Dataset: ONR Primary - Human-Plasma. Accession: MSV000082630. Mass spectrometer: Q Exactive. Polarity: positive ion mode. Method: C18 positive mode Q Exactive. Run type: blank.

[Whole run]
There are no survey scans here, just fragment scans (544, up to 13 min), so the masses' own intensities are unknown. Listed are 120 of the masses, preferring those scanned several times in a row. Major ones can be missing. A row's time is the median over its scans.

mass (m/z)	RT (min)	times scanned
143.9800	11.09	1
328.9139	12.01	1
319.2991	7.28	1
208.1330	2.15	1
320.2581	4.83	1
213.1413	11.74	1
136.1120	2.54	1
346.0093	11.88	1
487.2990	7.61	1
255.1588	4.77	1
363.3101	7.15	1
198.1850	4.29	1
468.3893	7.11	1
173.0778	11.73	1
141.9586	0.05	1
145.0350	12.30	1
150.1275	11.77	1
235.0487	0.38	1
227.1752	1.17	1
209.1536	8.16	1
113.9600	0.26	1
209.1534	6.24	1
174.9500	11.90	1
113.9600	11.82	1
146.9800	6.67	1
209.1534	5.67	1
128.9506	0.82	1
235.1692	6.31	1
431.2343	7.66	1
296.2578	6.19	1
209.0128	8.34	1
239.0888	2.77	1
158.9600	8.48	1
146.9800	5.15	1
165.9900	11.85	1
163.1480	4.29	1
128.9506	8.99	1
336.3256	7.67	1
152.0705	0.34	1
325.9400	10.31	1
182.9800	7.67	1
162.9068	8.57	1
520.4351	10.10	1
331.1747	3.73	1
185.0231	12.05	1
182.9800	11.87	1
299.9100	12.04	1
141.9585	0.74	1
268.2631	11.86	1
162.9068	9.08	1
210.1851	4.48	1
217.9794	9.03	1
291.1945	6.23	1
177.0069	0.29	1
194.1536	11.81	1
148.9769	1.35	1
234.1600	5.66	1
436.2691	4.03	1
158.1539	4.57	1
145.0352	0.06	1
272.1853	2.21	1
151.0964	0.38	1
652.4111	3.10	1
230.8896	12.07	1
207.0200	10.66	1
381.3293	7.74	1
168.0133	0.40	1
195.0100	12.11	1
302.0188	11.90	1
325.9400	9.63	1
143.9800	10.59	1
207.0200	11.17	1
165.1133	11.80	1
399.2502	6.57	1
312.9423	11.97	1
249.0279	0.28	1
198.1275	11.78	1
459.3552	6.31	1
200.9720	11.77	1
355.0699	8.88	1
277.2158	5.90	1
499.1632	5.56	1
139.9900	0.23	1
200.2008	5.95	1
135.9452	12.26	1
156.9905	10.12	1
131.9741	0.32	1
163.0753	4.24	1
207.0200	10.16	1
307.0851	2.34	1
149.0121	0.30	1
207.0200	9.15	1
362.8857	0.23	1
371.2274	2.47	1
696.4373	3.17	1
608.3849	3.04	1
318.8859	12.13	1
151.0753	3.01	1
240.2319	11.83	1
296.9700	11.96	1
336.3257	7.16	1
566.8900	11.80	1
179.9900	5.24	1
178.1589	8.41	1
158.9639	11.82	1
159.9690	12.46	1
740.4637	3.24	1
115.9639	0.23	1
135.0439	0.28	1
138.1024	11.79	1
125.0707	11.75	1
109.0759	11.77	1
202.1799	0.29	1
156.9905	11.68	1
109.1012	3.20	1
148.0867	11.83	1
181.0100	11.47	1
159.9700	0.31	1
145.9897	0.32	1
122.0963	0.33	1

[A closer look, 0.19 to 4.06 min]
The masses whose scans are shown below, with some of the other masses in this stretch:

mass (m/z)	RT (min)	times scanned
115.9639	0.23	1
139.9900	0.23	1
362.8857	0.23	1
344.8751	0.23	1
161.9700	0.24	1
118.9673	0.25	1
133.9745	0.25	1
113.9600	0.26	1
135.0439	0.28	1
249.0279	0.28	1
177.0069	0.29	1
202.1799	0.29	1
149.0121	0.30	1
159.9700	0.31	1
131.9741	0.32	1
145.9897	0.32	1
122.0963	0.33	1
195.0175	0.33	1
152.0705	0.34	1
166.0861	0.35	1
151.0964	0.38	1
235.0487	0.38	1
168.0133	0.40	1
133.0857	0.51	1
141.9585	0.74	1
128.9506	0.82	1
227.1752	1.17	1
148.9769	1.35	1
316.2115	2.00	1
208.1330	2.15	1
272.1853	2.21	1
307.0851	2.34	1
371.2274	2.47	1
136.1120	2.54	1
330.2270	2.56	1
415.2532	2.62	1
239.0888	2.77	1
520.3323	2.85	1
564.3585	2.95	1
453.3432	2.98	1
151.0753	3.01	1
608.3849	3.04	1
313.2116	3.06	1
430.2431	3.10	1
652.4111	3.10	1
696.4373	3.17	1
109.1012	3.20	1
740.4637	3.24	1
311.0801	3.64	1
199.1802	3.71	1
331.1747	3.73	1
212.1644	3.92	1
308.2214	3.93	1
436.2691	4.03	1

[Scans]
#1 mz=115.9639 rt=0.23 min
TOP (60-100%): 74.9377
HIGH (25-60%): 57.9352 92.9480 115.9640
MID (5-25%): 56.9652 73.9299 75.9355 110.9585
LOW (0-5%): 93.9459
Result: Reads as inorganic or metal-containing ion. Confidence 0.80.

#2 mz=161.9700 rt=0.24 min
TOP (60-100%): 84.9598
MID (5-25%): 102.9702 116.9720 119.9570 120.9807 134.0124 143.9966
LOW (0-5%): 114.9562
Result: Reads as inorganic or metal-containing ion. Confidence 0.80.

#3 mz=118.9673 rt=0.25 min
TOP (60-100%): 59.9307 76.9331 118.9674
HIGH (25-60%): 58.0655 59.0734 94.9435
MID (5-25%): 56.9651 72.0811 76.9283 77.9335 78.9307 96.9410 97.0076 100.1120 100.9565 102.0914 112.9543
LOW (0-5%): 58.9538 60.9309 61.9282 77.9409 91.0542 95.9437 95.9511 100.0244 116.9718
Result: Reads as inorganic or metal-containing ion. Confidence 0.80.

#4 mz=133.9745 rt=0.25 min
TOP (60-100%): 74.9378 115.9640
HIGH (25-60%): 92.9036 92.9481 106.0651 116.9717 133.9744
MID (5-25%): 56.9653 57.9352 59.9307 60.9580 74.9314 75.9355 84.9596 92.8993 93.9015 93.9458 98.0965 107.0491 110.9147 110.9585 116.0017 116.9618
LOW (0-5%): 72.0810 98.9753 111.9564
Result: Reads as inorganic or metal-containing ion. Confidence 0.80.

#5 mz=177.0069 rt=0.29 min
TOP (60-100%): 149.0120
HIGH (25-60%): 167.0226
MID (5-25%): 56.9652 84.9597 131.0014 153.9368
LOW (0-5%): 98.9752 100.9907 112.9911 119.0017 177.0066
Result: Likely calcium adduct ion: CaC4H9O5+. Confidence 0.97.

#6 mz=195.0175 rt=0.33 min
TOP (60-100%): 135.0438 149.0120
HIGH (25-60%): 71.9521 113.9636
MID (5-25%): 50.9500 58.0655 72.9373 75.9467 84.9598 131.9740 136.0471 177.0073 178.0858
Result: Mass differences fit CH2O2 to 149.0120.

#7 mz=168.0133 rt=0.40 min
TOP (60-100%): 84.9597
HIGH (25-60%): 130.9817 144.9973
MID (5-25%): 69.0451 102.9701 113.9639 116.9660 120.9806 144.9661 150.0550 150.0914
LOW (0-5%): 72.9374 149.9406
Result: Reads as inorganic or metal-containing ion. Confidence 0.80.

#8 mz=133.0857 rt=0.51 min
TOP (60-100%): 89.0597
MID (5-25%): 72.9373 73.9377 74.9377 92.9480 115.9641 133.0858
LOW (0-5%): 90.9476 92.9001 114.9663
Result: Tentatively Paraldehyde, CC1OC(C)OC(C)O1 (C6H12O3, [M+H]+). Confidence 0.56.
Peaks: 89.0597 C4H9O2+ (C2H4O lost); 133.0858 C6H13O3+ (precursor)
Structure candidates for C6H12O3 [M+H]+, most likely first: Paraldehyde, CC1OC(C)OC(C)O1: 56%; 9-Crown-3, C1COCCOCCO1: 19%; other: 25%

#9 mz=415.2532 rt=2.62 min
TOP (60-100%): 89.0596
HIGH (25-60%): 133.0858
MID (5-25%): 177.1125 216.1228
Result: Best structure, with high confidence: Nonaethylene glycol, OCCOCCOCCOCCOCCOCCOCCOCCOCCO (C18H38O10, [M+H]+). Confidence 0.92. Likely class: Organooxygen compounds.
Peaks: 89.0596 C4H9O2+; 133.0858 C6H13O3+; 177.1125 C8H17O4+
Structure candidates for C18H38O10 [M+H]+, most likely first: Nonaethylene glycol, OCCOCCOCCOCCOCCOCCOCCOCCOCCO: 92%; other: 8%

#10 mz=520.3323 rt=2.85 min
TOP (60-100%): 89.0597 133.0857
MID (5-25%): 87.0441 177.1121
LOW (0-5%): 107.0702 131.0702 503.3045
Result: Neutral formula C22H46O12 ([M+NH4]+); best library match undecaethylene glycol, SMILES OCCOCCOCCOCCOCCOCCOCCOCCOCCOCCOCCO.
Peaks: 87.0441 C4H7O2+; 89.0597 C4H9O2+; 131.0702 C6H11O3+; 133.0857 C6H13O3+; 177.1121 C8H17O4+; 503.3045 C22H47O12+ (NH3 lost)

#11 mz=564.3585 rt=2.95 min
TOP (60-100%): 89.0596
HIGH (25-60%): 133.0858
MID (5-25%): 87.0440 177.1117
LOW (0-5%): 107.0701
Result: C24H50O13, [M+NH4]+: dodecaethylene glycol or an isomer (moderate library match). OCCOCCOCCOCCOCCOCCOCCOCCOCCOCCOCCOCCO. Compound class: Organic oxygen compounds > Organooxygen compounds.
Peaks: 87.0440 C4H7O2+; 89.0596 C4H9O2+; 133.0858 C6H13O3+; 177.1117 C8H17O4+

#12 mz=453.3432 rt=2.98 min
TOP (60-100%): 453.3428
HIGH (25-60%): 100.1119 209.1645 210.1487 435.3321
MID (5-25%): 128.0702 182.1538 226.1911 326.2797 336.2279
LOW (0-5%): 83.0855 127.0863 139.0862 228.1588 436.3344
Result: The ion is C24H45N4O4+. Confidence 1.00. Likely class: Lactams.
Peaks: 83.0855 C6H11+; 100.1119 C6H14N+; 128.0702 C6H10NO2+; 139.0862 C7H11N2O+; 182.1538 C11H20NO+; 209.1645 C12H21N2O+; 210.1487 C12H20NO2+; 226.1911 C12H24N3O+; 228.1588 C12H22NO3+; 326.2797 C18H36N3O2+; 336.2279 C18H30N3O3+; 435.3321 C24H43N4O3+ (H2O lost); 453.3428 C24H45N4O4+ (precursor)

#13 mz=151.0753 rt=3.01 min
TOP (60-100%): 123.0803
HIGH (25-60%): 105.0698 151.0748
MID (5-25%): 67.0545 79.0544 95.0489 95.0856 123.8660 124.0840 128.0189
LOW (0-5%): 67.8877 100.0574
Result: The ion is C9H11O2+. Confidence 1.00.
Peaks: 67.0545 C5H7+ (C4H4O2 lost); 79.0544 C6H7+ (C3H4O2 lost); 95.0489 C6H7O+ (C3H4O lost); 95.0856 C7H11+ (C2O2 lost); 105.0698 C8H9+ (CH2O2 lost); 123.0803 C8H11O+ (CO lost); 151.0748 C9H11O2+ (precursor)

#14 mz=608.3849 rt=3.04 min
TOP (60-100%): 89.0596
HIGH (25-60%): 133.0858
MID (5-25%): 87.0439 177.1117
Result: Best structure, with high confidence: HO-PEG13-OH, OCCOCCOCCOCCOCCOCCOCCOCCOCCOCCOCCOCCOCCO (C26H54O14, [M+NH4]+). Confidence 0.97. Likely class: Organooxygen compounds.
Peaks: 87.0439 C4H7O2+; 89.0596 C4H9O2+; 133.0858 C6H13O3+; 177.1117 C8H17O4+
Structure candidates for C26H54O14 [M+NH4]+, most likely first: HO-PEG13-OH, OCCOCCOCCOCCOCCOCCOCCOCCOCCOCCOCCOCCOCCO: 97%; other: 3%

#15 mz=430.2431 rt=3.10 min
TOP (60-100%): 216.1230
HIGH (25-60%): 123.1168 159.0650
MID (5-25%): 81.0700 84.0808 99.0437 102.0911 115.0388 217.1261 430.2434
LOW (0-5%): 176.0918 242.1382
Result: The ion is C21H36NO8+. Confidence 0.99. Likely class: Carboxylic acids and derivatives.
Peaks: 81.0700 C6H9+; 84.0808 C5H10N+; 99.0437 C5H7O2+; 102.0911 C5H12NO+; 115.0388 C5H7O3+; 123.1168 C9H15+; 159.0650 C7H11O4+; 176.0918 C7H14NO4+; 216.1230 C10H18NO4+; 430.2434 C21H36NO8+ (precursor)

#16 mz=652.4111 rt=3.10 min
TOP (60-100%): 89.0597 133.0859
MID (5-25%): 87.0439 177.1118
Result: Formula C28H58O15, ion [M+NH4]+. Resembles HO-PEG14-OH (OCCOCCOCCOCCOCCOCCOCCOCCOCCOCCOCCOCCOCCOCCO) but not peak for peak; possibly an isomer.
Peaks: 87.0439 C4H7O2+; 89.0597 C4H9O2+; 133.0859 C6H13O3+; 177.1118 C8H17O4+

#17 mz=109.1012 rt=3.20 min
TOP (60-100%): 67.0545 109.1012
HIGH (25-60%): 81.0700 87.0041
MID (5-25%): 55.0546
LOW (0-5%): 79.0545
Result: The ion is C8H13+. Confidence 1.00.
Peaks: 55.0546 C4H7+ (C4H6 lost); 67.0545 C5H7+ (C3H6 lost); 79.0545 C6H7+ (C2H6 lost); 81.0700 C6H9+ (C2H4 lost); 109.1012 C8H13+ (precursor)

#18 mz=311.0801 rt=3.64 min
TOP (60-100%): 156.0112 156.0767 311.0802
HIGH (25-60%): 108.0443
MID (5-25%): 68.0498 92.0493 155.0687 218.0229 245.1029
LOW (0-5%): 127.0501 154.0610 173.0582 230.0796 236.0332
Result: [M+H]+ of Sulfadimethoxine (C12H14N4O4S); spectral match. COc1cc(NS(=O)(=O)c2ccc(N)cc2)nc(OC)n1 The spectrum does not separate it from Sulfadoxine (COc1ncnc(NS(=O)(=O)c2ccc(N)cc2)c1OC).
Peaks: 92.0493 C6H6N+; 108.0443 C6H6NO+; 127.0501 C5H7N2O2+; 154.0610 C6H8N3O2+; 156.0112 C6H6NO2S+; 156.0767 C6H10N3O2+; 218.0229 C6H8N3O4S+ (C6H7N lost); 245.1029 C12H13N4O2+ (H2O2S lost); 311.0802 C12H15N4O4S+ (precursor)

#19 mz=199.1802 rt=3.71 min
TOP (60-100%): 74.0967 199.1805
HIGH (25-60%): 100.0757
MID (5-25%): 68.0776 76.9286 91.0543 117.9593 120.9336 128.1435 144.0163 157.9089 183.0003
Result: C11H23N2O+; most likely C11H22N2O as [M+H]+. No structure assigned. Confidence 0.95. Likely class: Organic carbonic acids and derivatives.
Peaks: 74.0967 C4H12N+; 91.0543 C7H7+; 100.0757 C5H10NO+ (C6H13N lost); 128.1435 C8H18N+ (C3H5NO lost); 199.1805 C11H23N2O+ (precursor)
Structure candidates for C11H22N2O [M+H]+, most likely first: 3-cyclohexyl-1,1-diethylurea, CCN(CC)C(=O)NC1CCCCC1: 14%; other: 86%

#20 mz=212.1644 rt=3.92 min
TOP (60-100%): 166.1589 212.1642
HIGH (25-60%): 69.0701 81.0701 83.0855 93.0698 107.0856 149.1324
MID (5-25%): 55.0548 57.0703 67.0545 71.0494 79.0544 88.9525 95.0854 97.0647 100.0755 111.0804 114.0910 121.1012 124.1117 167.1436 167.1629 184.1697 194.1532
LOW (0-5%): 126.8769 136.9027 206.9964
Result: The ion is C12H22NO2+. Confidence 1.00.
Peaks: 55.0548 C4H7+; 57.0703 C4H9+; 67.0545 C5H7+; 69.0701 C5H9+; 71.0494 C4H7O+; 79.0544 C6H7+; 81.0701 C6H9+; 83.0855 C6H11+; 93.0698 C7H9+; 95.0854 C7H11+; 97.0647 C6H9O+; 100.0755 C5H10NO+; 107.0856 C8H11+; 111.0804 C7H11O+; 114.0910 C6H12NO+ (C6H10O lost); 121.1012 C9H13+ (C3H9NO2 lost); 124.1117 C8H14N+ (C4H8O2 lost); 149.1324 C11H17+ (CH5NO2 lost); 166.1589 C11H20N+ (CH2O2 lost); 167.1436 C11H19O+ (CH3NO lost); 184.1697 C11H22NO+ (CO lost); 194.1532 C12H20NO+ (H2O lost); 212.1642 C12H22NO2+ (precursor)

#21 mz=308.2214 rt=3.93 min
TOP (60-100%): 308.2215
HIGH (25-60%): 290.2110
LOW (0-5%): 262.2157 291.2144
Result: C18H30NO3+; most likely C18H29NO3 as [M+H]+. No structure assigned. Confidence 0.99.
Peaks: 262.2157 C17H28NO+ (CH2O2 lost); 290.2110 C18H28NO2+ (H2O lost); 308.2215 C18H30NO3+ (precursor)
Structure candidates for C18H29NO3 [M+H]+, most likely first: 1-hydroxy-12-(5-hydroxy-6-methylpyridin-2-yl)dodecan-6-one, Cc1nc(CCCCCCC(=O)CCCCCO)ccc1O: 6%; 12-(4-hydroxyanilino)dodecanoic acid, O=C(O)CCCCCCCCCCCNc1ccc(O)cc1: 4%; O=C(O)CC1(CN2CC3(CCCCC3)CC2=O)CCCCC1: 3%; other: 87%

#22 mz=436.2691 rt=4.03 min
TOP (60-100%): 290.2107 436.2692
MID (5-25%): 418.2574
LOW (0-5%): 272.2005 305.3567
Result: The ion is C24H38NO6+. Confidence 0.98.
Peaks: 290.2107 C18H28NO2+; 418.2574 C24H36NO5+ (H2O lost); 436.2692 C24H38NO6+ (precursor)

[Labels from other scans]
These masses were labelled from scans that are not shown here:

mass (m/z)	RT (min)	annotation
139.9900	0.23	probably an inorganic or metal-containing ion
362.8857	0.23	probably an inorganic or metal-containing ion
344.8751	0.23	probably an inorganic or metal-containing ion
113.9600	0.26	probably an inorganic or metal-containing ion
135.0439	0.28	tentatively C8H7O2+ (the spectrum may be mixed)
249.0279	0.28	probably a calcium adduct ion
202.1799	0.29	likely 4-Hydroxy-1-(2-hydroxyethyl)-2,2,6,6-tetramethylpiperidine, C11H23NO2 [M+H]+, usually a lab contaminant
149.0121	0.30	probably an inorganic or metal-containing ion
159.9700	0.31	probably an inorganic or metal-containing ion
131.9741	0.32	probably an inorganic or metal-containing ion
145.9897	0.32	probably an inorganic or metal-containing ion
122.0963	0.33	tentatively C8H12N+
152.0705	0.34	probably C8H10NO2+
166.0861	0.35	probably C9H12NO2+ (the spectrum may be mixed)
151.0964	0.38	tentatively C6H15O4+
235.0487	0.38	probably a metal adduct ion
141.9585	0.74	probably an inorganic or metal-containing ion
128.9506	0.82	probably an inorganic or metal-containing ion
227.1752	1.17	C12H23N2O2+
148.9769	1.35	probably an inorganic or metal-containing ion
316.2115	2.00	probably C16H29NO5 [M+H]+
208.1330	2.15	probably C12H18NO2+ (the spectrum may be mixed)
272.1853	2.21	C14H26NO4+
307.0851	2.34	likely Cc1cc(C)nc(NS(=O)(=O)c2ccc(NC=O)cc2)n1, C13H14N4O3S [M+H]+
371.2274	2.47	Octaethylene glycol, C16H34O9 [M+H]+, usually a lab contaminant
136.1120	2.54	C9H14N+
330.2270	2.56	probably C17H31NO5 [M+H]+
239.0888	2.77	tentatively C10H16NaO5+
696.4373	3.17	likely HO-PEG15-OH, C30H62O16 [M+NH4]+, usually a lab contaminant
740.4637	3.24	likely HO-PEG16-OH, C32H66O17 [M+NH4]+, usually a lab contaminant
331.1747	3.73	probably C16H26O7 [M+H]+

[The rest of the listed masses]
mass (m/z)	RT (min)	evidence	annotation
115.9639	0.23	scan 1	probably an inorganic or metal-containing ion
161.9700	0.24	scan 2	probably an inorganic or metal-containing ion
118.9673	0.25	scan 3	probably an inorganic or metal-containing ion
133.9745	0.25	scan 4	probably an inorganic or metal-containing ion
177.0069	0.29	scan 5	probably a calcium adduct ion
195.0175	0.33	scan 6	unknown
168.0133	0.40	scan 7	probably an inorganic or metal-containing ion
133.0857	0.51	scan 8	tentatively Paraldehyde, C6H12O3 [M+H]+
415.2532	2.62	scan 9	Nonaethylene glycol, C18H38O10 [M+H]+, usually a lab contaminant
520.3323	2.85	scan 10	putatively undecaethylene glycol, C22H46O12 [M+NH4]+, usually a lab contaminant
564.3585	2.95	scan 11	tentatively dodecaethylene glycol or an isomer, C24H50O13 [M+NH4]+, usually a lab contaminant
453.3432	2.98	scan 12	C24H45N4O4+
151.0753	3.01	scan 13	C9H11O2+
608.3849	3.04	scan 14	HO-PEG13-OH, C26H54O14 [M+NH4]+, usually a lab contaminant
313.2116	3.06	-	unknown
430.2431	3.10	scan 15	C21H36NO8+
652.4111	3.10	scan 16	tentatively HO-PEG14-OH or an isomer, C28H58O15 [M+NH4]+, usually a lab contaminant
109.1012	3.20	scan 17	C8H13+
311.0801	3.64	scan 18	putatively Sulfadimethoxine or an isomer, C12H14N4O4S [M+H]+, often an added standard
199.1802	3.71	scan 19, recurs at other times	probably C11H22N2O [M+H]+ (perhaps background, or a peak's tail)
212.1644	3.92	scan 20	C12H22NO2+
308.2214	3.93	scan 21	probably C18H29NO3 [M+H]+
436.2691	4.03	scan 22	C24H38NO6+